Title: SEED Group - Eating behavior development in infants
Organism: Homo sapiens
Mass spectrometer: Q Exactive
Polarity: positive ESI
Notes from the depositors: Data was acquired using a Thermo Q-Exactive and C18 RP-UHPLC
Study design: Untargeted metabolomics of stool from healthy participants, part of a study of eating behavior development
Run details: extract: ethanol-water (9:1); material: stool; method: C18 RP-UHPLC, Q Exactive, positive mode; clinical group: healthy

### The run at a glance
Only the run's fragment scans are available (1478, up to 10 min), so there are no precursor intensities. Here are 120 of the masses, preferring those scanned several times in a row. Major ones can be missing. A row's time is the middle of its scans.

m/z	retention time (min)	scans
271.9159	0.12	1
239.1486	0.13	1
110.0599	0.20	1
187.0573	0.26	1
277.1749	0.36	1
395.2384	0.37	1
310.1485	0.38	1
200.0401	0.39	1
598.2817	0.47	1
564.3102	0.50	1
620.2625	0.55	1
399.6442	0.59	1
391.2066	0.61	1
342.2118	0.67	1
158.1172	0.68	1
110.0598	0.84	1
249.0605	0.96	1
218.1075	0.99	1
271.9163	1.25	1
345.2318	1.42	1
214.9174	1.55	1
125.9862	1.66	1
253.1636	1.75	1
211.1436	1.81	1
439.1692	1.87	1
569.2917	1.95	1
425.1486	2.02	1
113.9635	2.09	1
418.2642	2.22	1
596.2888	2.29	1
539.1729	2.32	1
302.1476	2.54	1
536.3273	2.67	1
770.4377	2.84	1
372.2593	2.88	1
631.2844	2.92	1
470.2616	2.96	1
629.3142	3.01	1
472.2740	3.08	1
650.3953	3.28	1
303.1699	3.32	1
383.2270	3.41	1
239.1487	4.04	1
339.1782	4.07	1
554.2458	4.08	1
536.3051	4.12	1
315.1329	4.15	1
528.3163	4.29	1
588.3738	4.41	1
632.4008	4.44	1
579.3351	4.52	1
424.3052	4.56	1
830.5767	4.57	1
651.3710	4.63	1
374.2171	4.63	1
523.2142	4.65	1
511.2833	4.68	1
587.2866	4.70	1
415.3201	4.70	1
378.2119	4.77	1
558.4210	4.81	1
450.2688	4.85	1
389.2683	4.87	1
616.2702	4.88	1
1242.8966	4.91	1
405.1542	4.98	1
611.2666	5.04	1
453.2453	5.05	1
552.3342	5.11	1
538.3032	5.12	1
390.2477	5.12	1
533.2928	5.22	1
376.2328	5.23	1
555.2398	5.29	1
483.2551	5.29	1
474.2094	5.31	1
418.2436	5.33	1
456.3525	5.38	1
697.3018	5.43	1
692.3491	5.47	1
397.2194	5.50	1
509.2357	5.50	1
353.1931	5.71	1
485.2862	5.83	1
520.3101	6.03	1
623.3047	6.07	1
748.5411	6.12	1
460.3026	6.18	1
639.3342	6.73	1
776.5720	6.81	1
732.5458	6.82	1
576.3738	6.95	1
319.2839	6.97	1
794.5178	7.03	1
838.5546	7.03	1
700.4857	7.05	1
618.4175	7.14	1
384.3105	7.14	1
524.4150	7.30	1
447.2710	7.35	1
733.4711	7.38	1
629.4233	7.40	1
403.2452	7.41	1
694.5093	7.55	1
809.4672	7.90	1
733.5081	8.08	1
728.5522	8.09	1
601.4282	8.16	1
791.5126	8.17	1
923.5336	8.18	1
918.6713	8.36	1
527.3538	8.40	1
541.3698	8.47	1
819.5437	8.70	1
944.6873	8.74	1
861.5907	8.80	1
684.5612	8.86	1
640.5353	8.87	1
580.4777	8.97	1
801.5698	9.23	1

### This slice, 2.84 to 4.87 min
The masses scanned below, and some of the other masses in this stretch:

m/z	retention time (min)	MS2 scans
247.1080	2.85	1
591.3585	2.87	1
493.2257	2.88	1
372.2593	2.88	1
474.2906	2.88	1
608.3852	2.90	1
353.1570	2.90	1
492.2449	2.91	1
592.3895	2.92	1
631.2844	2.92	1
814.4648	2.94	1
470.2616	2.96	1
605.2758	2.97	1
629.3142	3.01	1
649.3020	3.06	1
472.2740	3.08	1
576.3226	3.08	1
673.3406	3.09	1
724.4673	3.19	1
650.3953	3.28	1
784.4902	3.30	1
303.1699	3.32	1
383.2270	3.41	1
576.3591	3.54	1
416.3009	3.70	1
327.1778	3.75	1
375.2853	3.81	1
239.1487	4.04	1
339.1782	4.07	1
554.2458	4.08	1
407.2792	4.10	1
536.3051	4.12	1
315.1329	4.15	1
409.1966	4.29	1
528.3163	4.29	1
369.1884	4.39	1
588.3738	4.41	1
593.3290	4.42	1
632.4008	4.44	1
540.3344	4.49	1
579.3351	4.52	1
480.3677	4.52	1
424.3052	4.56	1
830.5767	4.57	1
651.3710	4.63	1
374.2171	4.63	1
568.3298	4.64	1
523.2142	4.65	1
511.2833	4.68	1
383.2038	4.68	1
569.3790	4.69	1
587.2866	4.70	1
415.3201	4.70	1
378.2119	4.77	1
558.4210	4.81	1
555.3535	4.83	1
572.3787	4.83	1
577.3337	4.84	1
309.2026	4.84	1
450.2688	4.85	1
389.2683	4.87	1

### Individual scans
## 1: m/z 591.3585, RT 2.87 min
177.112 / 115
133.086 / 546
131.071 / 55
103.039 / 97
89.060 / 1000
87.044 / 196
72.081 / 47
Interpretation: Level 3: C26H54O14 | [M+H]+ | HO-PEG13-OH or isomer | OCCOCCOCCOCCOCCOCCOCCOCCOCCOCCOCCOCCOCCO.
Peak assignments: 87.044 C4H7O2+; 89.060 C4H9O2+; 131.071 C6H11O3+; 177.112 C8H17O4+

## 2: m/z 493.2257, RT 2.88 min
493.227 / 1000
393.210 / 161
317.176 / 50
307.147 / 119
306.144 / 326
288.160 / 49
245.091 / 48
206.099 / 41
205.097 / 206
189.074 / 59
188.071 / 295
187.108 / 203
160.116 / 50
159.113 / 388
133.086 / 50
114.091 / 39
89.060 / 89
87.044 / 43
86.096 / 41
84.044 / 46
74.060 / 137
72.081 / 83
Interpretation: Low-mass fragments fit 159.113 C7H15N2O2+, 114.091 C6H12NO+, 89.060 C4H9O2+, 87.044 C4H7O2+, 86.096 C5H12N+, 84.044 C4H6NO+, 74.060 C3H8NO+, 72.081 C4H10N+. No formula scored well. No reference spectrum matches.

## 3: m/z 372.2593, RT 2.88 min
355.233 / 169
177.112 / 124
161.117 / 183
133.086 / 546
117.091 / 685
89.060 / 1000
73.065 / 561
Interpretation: Likely CCOCCOCCOCCOCCOCCOCCOCCO (C16H34O8, [M+NH4]+). (p = 0.73).
Peak assignments: 73.065 C4H9O+ from *CCOCC; 89.060 C4H9O2+; 117.091 C6H13O2+ from *CCOCCOCC; 161.117 C8H17O3+ from *CCOCCOCCOCC; 177.112 C8H17O4+; 355.233 C16H35O8+
Candidates for C16H34O8 [M+NH4]+, with the chance of each: CCOCCOCCOCCOCCOCCOCCOCCO: 73%; something else: 27%

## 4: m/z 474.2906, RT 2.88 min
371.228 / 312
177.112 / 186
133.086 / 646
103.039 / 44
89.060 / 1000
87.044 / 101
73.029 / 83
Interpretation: Likely formula C20H40O11 ([M+NH4]+, ion C20H44NO11+). (p = 0.86).
Peak assignments: 73.029 C3H5O2+; 87.044 C4H7O2+; 89.060 C4H9O2+; 103.039 C4H7O3+; 177.112 C8H17O4+; 371.228 C16H35O9+
Candidates for C20H40O11 [M+NH4]+, with the chance of each: O=C(O)CCCOCCOCCOCCOCCOCCOCCOCCOCCO (in silico): 7%; COC(=O)CCOCCOCCOCCOCCOCCOCCOCCOCCO: 6%; something else: 87%

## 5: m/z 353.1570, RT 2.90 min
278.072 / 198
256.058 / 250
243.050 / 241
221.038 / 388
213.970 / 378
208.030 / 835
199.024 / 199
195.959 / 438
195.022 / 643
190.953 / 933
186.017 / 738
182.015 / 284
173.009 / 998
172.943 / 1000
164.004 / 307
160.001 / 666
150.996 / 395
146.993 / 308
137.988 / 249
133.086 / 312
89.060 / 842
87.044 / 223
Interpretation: Low-mass fragments fit 89.060 C4H9O2+, 87.044 C4H7O2+. No formula scored well. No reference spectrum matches.

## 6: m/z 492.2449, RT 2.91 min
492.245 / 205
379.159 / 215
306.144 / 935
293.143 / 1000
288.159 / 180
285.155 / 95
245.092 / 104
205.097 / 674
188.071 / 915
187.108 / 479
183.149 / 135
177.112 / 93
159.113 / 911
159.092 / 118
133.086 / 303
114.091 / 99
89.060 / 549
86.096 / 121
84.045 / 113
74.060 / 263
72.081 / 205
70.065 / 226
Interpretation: Likely formula C23H33N5O7 ([M+H]+, ion C23H34N5O7+). (p = 0.99).
Peak assignments: 70.065 C4H8N+; 72.081 C4H10N+; 74.060 C3H8NO+; 84.045 C4H6NO+; 86.096 C5H12N+; 89.060 C4H9O2+; 114.091 C6H12NO+; 159.092 C10H11N2+; 159.113 C7H15N2O2+; 177.112 C8H17O4+; 183.149 C10H19N2O+; 187.108 C8H15N2O3+; 188.071 C11H10NO2+; 205.097 C11H13N2O2+; 245.092 C13H13N2O3+; 285.155 C12H21N4O4+; 288.159 C17H22NO3+; 306.144 C15H20N3O4+; 379.159 C17H23N4O6+; 492.245 C23H34N5O7+ (precursor)
Candidates for C23H33N5O7 [M+H]+, with the chance of each: CC(C)C(NC(=O)C(N)CO)C(=O)NC(C(=O)NC(Cc1c[nH]c2ccccc12)C(=O)O)C(C)O (in silico): 15%; something else: 85%

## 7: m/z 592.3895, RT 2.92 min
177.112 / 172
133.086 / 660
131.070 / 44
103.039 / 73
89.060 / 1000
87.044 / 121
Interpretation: Likely formula C26H54O13 ([M+NH4]+, ion C26H58NO13+). (p = 0.77).
Peak assignments: 87.044 C4H7O2+; 89.060 C4H9O2+; 103.039 C4H7O3+; 131.070 C6H11O3+; 177.112 C8H17O4+
Candidates for C26H54O13 [M+NH4]+, with the chance of each: CCOCCOCCOCCOCCOCCOCCOCCOCCOCCOCCOCCOCCO: 43%; OCCOCCOCCOCCOCCOCCCCOCCOCCOCCOCCOCCOCCO: 5%; something else: 52%

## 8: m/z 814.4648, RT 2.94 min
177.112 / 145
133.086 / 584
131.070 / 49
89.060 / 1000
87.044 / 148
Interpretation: Likely formula C34H68O20 ([M+NH4]+, ion C34H72NO20+). (p = 0.74).
Peak assignments: 87.044 C4H7O2+; 89.060 C4H9O2+; 131.070 C6H11O3+; 177.112 C8H17O4+
Candidates for C34H68O20 [M+NH4]+, with the chance of each: OCCOCCOCCOCCOCCOCCOCCOCCOCCOCCOCCOCCOCCOCCOC1OC(CO)C(O)C(O)C1O (in silico): 15%; something else: 85%

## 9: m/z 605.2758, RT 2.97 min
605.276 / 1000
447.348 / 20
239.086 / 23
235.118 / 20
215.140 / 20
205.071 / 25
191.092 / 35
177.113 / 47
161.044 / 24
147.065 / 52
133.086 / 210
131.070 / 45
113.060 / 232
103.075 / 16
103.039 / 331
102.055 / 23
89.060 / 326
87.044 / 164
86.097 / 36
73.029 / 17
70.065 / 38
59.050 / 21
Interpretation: Ranked ion formulas (unconfirmed): C23H45N2O16+ 0.80. Assuming C23H45N2O16+: peaks explained: 235.118 C10H19O6+, 215.140 C10H19N2O3+, 205.071 C8H13O6+, 191.092 C8H15O5+, 177.113 C8H17O4+, 161.044 C6H9O5+, 147.065 C6H11O4+, 131.070 C6H11O3+, 113.060 C6H9O2+, 103.075 C5H11O2+, 103.039 C4H7O3+, 102.055 C4H8NO2+, 89.060 C4H9O2+, 87.044 C4H7O2+, 86.097 C5H12N+, 73.029 C3H5O2+, 70.065 C4H8N+, 59.050 C3H7O+. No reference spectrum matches.

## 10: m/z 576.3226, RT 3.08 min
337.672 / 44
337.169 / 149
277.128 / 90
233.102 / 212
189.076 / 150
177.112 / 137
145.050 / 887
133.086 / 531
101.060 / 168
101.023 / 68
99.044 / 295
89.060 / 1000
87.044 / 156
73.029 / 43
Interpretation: Likely formula C24H46O14 ([M+NH4]+, ion C24H50NO14+). (p = 0.99).
Peak assignments: 73.029 C3H5O2+; 87.044 C4H7O2+; 89.060 C4H9O2+; 99.044 C5H7O2+; 101.023 C4H5O3+; 101.060 C5H9O2+; 145.050 C6H9O4+; 177.112 C8H17O4+; 189.076 C8H13O5+; 233.102 C10H17O6+; 277.128 C12H21O7+
Candidates for C24H46O14 [M+NH4]+, with the chance of each: O=C(O)CCC(=O)OCCOCCOCCOCCOCCOCCOCCOCCOCCOCCO (in silico): 16%; something else: 84%

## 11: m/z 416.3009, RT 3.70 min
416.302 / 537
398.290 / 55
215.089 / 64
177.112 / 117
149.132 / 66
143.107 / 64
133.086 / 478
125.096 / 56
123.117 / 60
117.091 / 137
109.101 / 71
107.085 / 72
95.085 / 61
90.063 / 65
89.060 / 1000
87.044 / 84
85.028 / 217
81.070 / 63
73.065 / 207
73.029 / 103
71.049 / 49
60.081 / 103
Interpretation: Best ion formula, uncertain: C22H42NO6+. (p = 0.53).
Peak assignments: 60.081 C3H10N+; 71.049 C4H7O+; 73.029 C3H5O2+; 73.065 C4H9O+; 81.070 C6H9+; 85.028 C4H5O2+; 87.044 C4H7O2+; 95.085 C7H11+; 107.085 C8H11+; 109.101 C8H13+; 117.091 C6H13O2+; 123.117 C9H15+; 125.096 C8H13O+; 143.107 C8H15O2+; 149.132 C11H17+; 398.290 C22H40NO5+; 416.302 C22H42NO6+ (precursor)

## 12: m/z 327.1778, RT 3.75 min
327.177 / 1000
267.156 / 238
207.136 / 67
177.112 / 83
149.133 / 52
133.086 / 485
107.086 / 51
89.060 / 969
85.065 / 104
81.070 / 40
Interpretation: Likely formula C15H28O6 ([M+Na]+, ion C15H28NaO6+). (p = 0.79).
Peak assignments: 81.070 C6H9+; 85.065 C5H9O+; 89.060 C4H9O2+; 107.086 C8H11+; 149.133 C11H17+; 177.112 C8H17O4+; 207.136 C11H20NaO2+; 267.156 C13H24NaO4+; 327.177 C15H28NaO6+ (precursor)

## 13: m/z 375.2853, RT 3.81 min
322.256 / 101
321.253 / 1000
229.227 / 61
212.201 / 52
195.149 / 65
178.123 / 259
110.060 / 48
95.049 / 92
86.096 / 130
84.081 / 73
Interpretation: Neutral losses: 3 H2O to 321.253. Ranked ion formulas (unconfirmed): C19H39N2O5+ 0.83. The first would be C19H38N2O5 as [M+H]+. Assuming C19H39N2O5+: peaks explained: 321.253 C19H33N2O2+, 229.227 C13H29N2O+, 212.201 C13H26NO+, 195.149 C11H19N2O+, 178.123 C11H16NO+, 110.060 C6H8NO+, 95.049 C6H7O+, 86.096 C5H12N+, 84.081 C5H10N+. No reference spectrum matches.

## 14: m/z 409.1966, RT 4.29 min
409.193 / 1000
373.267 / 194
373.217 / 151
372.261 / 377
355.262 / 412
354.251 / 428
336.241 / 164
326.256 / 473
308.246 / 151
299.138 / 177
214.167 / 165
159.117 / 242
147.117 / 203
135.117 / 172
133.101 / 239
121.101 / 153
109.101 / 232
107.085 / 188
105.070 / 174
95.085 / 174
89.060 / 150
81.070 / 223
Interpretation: Low-mass fragments fit 159.117 C12H15+, 147.117 C11H15+, 135.117 C10H15+, 121.101 C9H13+, 109.101 C8H13+, 107.085 C8H11+, 105.070 C8H9+, 95.085 C7H11+, 89.060 C4H9O2+, 81.070 C6H9+. No formula scored well. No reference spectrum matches.

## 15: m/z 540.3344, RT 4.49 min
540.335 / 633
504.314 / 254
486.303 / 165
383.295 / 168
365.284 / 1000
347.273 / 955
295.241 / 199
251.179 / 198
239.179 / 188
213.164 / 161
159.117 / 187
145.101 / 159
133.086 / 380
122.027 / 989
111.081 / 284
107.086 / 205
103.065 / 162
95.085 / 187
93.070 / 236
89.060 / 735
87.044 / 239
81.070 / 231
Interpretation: Best ion formula, uncertain: C29H50NO6S+. (p = 0.85).
Peak assignments: 81.070 C6H9+; 87.044 C4H7O2+; 93.070 C7H9+; 95.085 C7H11+; 107.086 C8H11+; 111.081 C7H11O+; 122.027 C3H8NO2S+; 145.101 C11H13+; 159.117 C12H15+; 213.164 C16H21+; 239.179 C18H23+; 251.179 C19H23+; 295.241 C22H31+; 347.273 C26H35+; 365.284 C26H37O+; 383.295 C26H39O2+; 486.303 C29H44NO3S+; 504.314 C29H46NO4S+; 540.335 C29H50NO6S+ (precursor)

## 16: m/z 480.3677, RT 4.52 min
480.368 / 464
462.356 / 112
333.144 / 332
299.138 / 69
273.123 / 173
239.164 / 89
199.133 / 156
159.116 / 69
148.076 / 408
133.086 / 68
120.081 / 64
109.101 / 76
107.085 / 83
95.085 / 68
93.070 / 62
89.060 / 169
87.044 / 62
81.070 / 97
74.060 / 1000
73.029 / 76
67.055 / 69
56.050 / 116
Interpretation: Likely formula C28H49NO5 ([M+H]+, ion C28H50NO5+). (p = 0.77).
Peak assignments: 56.050 C3H6N+; 67.055 C5H7+; 73.029 C3H5O2+; 74.060 C3H8NO+; 81.070 C6H9+; 87.044 C4H7O2+; 93.070 C7H9+; 95.085 C7H11+; 107.085 C8H11+; 109.101 C8H13+; 120.081 C8H10N+; 148.076 C9H10NO+; 159.116 C12H15+; 199.133 C11H19O3+; 239.164 C14H23O3+; 462.356 C28H48NO4+; 480.368 C28H50NO5+ (precursor)

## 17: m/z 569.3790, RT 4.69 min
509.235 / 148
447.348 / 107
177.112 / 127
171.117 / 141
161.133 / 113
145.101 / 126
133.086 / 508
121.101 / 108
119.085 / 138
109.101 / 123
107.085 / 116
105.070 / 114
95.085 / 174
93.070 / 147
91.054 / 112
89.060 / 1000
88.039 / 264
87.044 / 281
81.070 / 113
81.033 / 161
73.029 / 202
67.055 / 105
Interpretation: Likely formula C14H27NO4 ([2M+Na]+, ion C28H54N2NaO8+). Another ion of the same compound would help confirm this. (p = 0.80).
Peak assignments: 67.055 C5H7+; 73.029 C3H5O2+; 81.033 C5H5O+; 81.070 C6H9+; 87.044 C4H7O2+; 88.039 C3H6NO2+; 91.054 C7H7+; 93.070 C7H9+; 95.085 C7H11+; 105.070 C8H9+; 107.085 C8H11+; 109.101 C8H13+; 119.085 C9H11+; 121.101 C9H13+; 145.101 C11H13+; 161.133 C12H17+; 171.117 C13H15+

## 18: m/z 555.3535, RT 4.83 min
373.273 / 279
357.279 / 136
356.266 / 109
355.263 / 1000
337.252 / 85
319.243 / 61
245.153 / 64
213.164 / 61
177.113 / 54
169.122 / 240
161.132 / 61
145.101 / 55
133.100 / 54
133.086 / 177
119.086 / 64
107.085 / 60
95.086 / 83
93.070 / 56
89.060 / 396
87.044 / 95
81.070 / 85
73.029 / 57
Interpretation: Likely formula C30H50O9 ([M+H]+, ion C30H51O9+). (p = 0.94).
Peak assignments: 73.029 C3H5O2+; 81.070 C6H9+; 87.044 C4H7O2+; 89.060 C4H9O2+; 93.070 C7H9+; 95.086 C7H11+; 107.085 C8H11+; 119.086 C9H11+; 145.101 C11H13+; 161.132 C12H17+; 169.122 C10H17O2+; 177.113 C8H17O4+; 213.164 C16H21+; 245.153 C16H21O2+; 357.279 C24H37O2+; 373.273 C24H37O3+

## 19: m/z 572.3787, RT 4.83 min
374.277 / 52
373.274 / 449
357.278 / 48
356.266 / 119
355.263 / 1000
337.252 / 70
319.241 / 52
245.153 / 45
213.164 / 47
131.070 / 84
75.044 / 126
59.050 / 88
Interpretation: Elutes with scan 18, and together they fit one molecule, C30H50O9, as [M+H]+ there and [M+NH4]+ here. The ion is then C30H54NO9+.

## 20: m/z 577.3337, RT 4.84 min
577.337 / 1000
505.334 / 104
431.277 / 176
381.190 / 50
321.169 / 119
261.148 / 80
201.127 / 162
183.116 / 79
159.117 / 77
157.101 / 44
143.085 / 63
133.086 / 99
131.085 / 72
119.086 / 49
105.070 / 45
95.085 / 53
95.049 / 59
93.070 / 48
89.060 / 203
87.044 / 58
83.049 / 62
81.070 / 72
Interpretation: Elutes with scan 18, and the two masses fit one molecule, C30H50O9, as [M+H]+ there and [M+Na]+ here. That would make the ion C30H50NaO9+.
Peak assignments: 81.070 C6H9+; 83.049 C5H7O+; 87.044 C4H7O2+; 89.060 C4H9O2+; 93.070 C7H9+; 95.049 C6H7O+; 95.085 C7H11+; 105.070 C8H9+; 119.086 C9H11+; 131.085 C10H11+; 143.085 C11H11+; 157.101 C12H13+; 159.117 C12H15+; 183.116 C14H15+; 201.127 C14H17O+; 261.148 C16H21O3+; 321.169 C18H25O5+; 431.277 C24H40NaO5+; 577.337 C30H50NaO9+ (precursor)

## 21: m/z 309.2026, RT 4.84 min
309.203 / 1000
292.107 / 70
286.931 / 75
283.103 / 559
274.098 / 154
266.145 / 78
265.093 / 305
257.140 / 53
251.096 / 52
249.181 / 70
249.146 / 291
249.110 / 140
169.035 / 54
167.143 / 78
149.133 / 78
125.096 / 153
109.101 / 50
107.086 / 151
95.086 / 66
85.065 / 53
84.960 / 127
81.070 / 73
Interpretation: Best ion formula, uncertain: C16H30NaO4+. This scan alone may not settle the call.

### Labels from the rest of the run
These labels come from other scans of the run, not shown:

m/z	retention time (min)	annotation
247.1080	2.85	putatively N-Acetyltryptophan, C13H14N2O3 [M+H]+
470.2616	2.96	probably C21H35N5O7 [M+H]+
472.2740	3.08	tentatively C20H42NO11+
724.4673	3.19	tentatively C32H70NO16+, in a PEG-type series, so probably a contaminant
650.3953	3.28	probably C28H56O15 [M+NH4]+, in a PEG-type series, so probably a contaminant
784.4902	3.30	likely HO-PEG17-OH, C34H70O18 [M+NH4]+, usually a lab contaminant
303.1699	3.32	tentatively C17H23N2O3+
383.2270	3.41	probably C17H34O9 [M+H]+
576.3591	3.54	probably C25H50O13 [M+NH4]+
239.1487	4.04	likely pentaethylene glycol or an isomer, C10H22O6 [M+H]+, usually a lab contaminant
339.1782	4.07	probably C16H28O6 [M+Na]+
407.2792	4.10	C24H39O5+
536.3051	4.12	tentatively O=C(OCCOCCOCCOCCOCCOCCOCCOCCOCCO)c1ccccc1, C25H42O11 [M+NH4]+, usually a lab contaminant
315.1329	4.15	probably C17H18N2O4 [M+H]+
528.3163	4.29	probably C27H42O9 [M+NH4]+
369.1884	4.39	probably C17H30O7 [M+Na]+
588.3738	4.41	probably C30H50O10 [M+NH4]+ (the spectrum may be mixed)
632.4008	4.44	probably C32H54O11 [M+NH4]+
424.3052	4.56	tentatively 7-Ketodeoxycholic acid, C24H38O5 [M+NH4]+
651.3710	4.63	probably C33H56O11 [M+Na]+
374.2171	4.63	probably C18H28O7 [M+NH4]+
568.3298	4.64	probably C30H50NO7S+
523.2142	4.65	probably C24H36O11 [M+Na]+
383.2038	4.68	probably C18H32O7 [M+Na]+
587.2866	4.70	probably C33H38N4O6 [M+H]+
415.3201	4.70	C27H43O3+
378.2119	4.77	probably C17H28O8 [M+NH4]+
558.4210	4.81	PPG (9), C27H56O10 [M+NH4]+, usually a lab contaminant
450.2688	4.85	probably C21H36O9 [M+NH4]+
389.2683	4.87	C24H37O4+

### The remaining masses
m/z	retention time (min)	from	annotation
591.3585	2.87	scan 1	tentatively HO-PEG13-OH or an isomer, C26H54O14 [M+H]+, usually a lab contaminant
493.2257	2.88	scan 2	unassigned
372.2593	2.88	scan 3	likely CCOCCOCCOCCOCCOCCOCCOCCO, C16H34O8 [M+NH4]+, usually a lab contaminant
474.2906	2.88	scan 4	probably C20H40O11 [M+NH4]+, in a PEG-type series, so probably a contaminant
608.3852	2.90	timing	probably [M+NH4]+ of the molecule that gives 591.3585 (tentatively HO-PEG13-OH or an isomer), usually a lab contaminant
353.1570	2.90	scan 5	unassigned
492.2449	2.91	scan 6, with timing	probably C23H33N5O7 [M+H]+, though it may just be [M+Na]+ of the molecule that gives 470.2616 (C21H35N5O7)
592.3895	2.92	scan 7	probably C26H54O13 [M+NH4]+, in a PEG-type series, so probably a contaminant
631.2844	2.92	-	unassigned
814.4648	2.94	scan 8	probably C34H68O20 [M+NH4]+, in a PEG-type series, so probably a contaminant
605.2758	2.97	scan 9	unassigned
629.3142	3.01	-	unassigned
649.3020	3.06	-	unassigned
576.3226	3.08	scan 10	probably C24H46O14 [M+NH4]+
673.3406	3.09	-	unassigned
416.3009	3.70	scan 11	tentatively C22H42NO6+
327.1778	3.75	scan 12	probably C15H28O6 [M+Na]+
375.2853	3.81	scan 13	unassigned
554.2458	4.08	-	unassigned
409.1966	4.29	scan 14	unassigned
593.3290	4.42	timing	probably [M+Na]+ of the molecule that gives 588.3738 (C30H50O10)
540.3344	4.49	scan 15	tentatively C29H50NO6S+
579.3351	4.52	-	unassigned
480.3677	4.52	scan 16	probably C28H49NO5 [M+H]+
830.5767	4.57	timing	probably [2M+NH4]+ of the molecule that gives 424.3052 (tentatively 7-Ketodeoxycholic acid)
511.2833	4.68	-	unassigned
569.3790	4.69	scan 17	probably C14H27NO4 [2M+Na]+
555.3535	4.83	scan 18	probably C30H50O9 [M+H]+
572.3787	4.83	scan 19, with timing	probably [M+NH4]+ of the molecule that gives 555.3535 (C30H50O9)
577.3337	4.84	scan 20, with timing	probably [M+Na]+ of the molecule that gives 555.3535 (C30H50O9)
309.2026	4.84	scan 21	tentatively C16H30NaO4+

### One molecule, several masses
- At 2.87 min, 2 masses probably come from one molecule, tentatively HO-PEG13-OH or an isomer (C26H54O14), usually a lab contaminant: 591.3585 [M+H]+ and 608.3852 [M+NH4]+.
- At 4.41 min, 2 masses probably come from one molecule, C30H50O10: 588.3738 [M+NH4]+ and 593.3290 [M+Na]+.
- At 4.56 min, 2 masses probably come from one molecule, tentatively 7-Ketodeoxycholic acid (C24H38O5): 424.3052 [M+NH4]+ and 830.5767 [2M+NH4]+.
- At 4.83 min, 3 masses probably come from one molecule, C30H50O9: 555.3535 [M+H]+, 577.3337 [M+Na]+ and 572.3787 [M+NH4]+.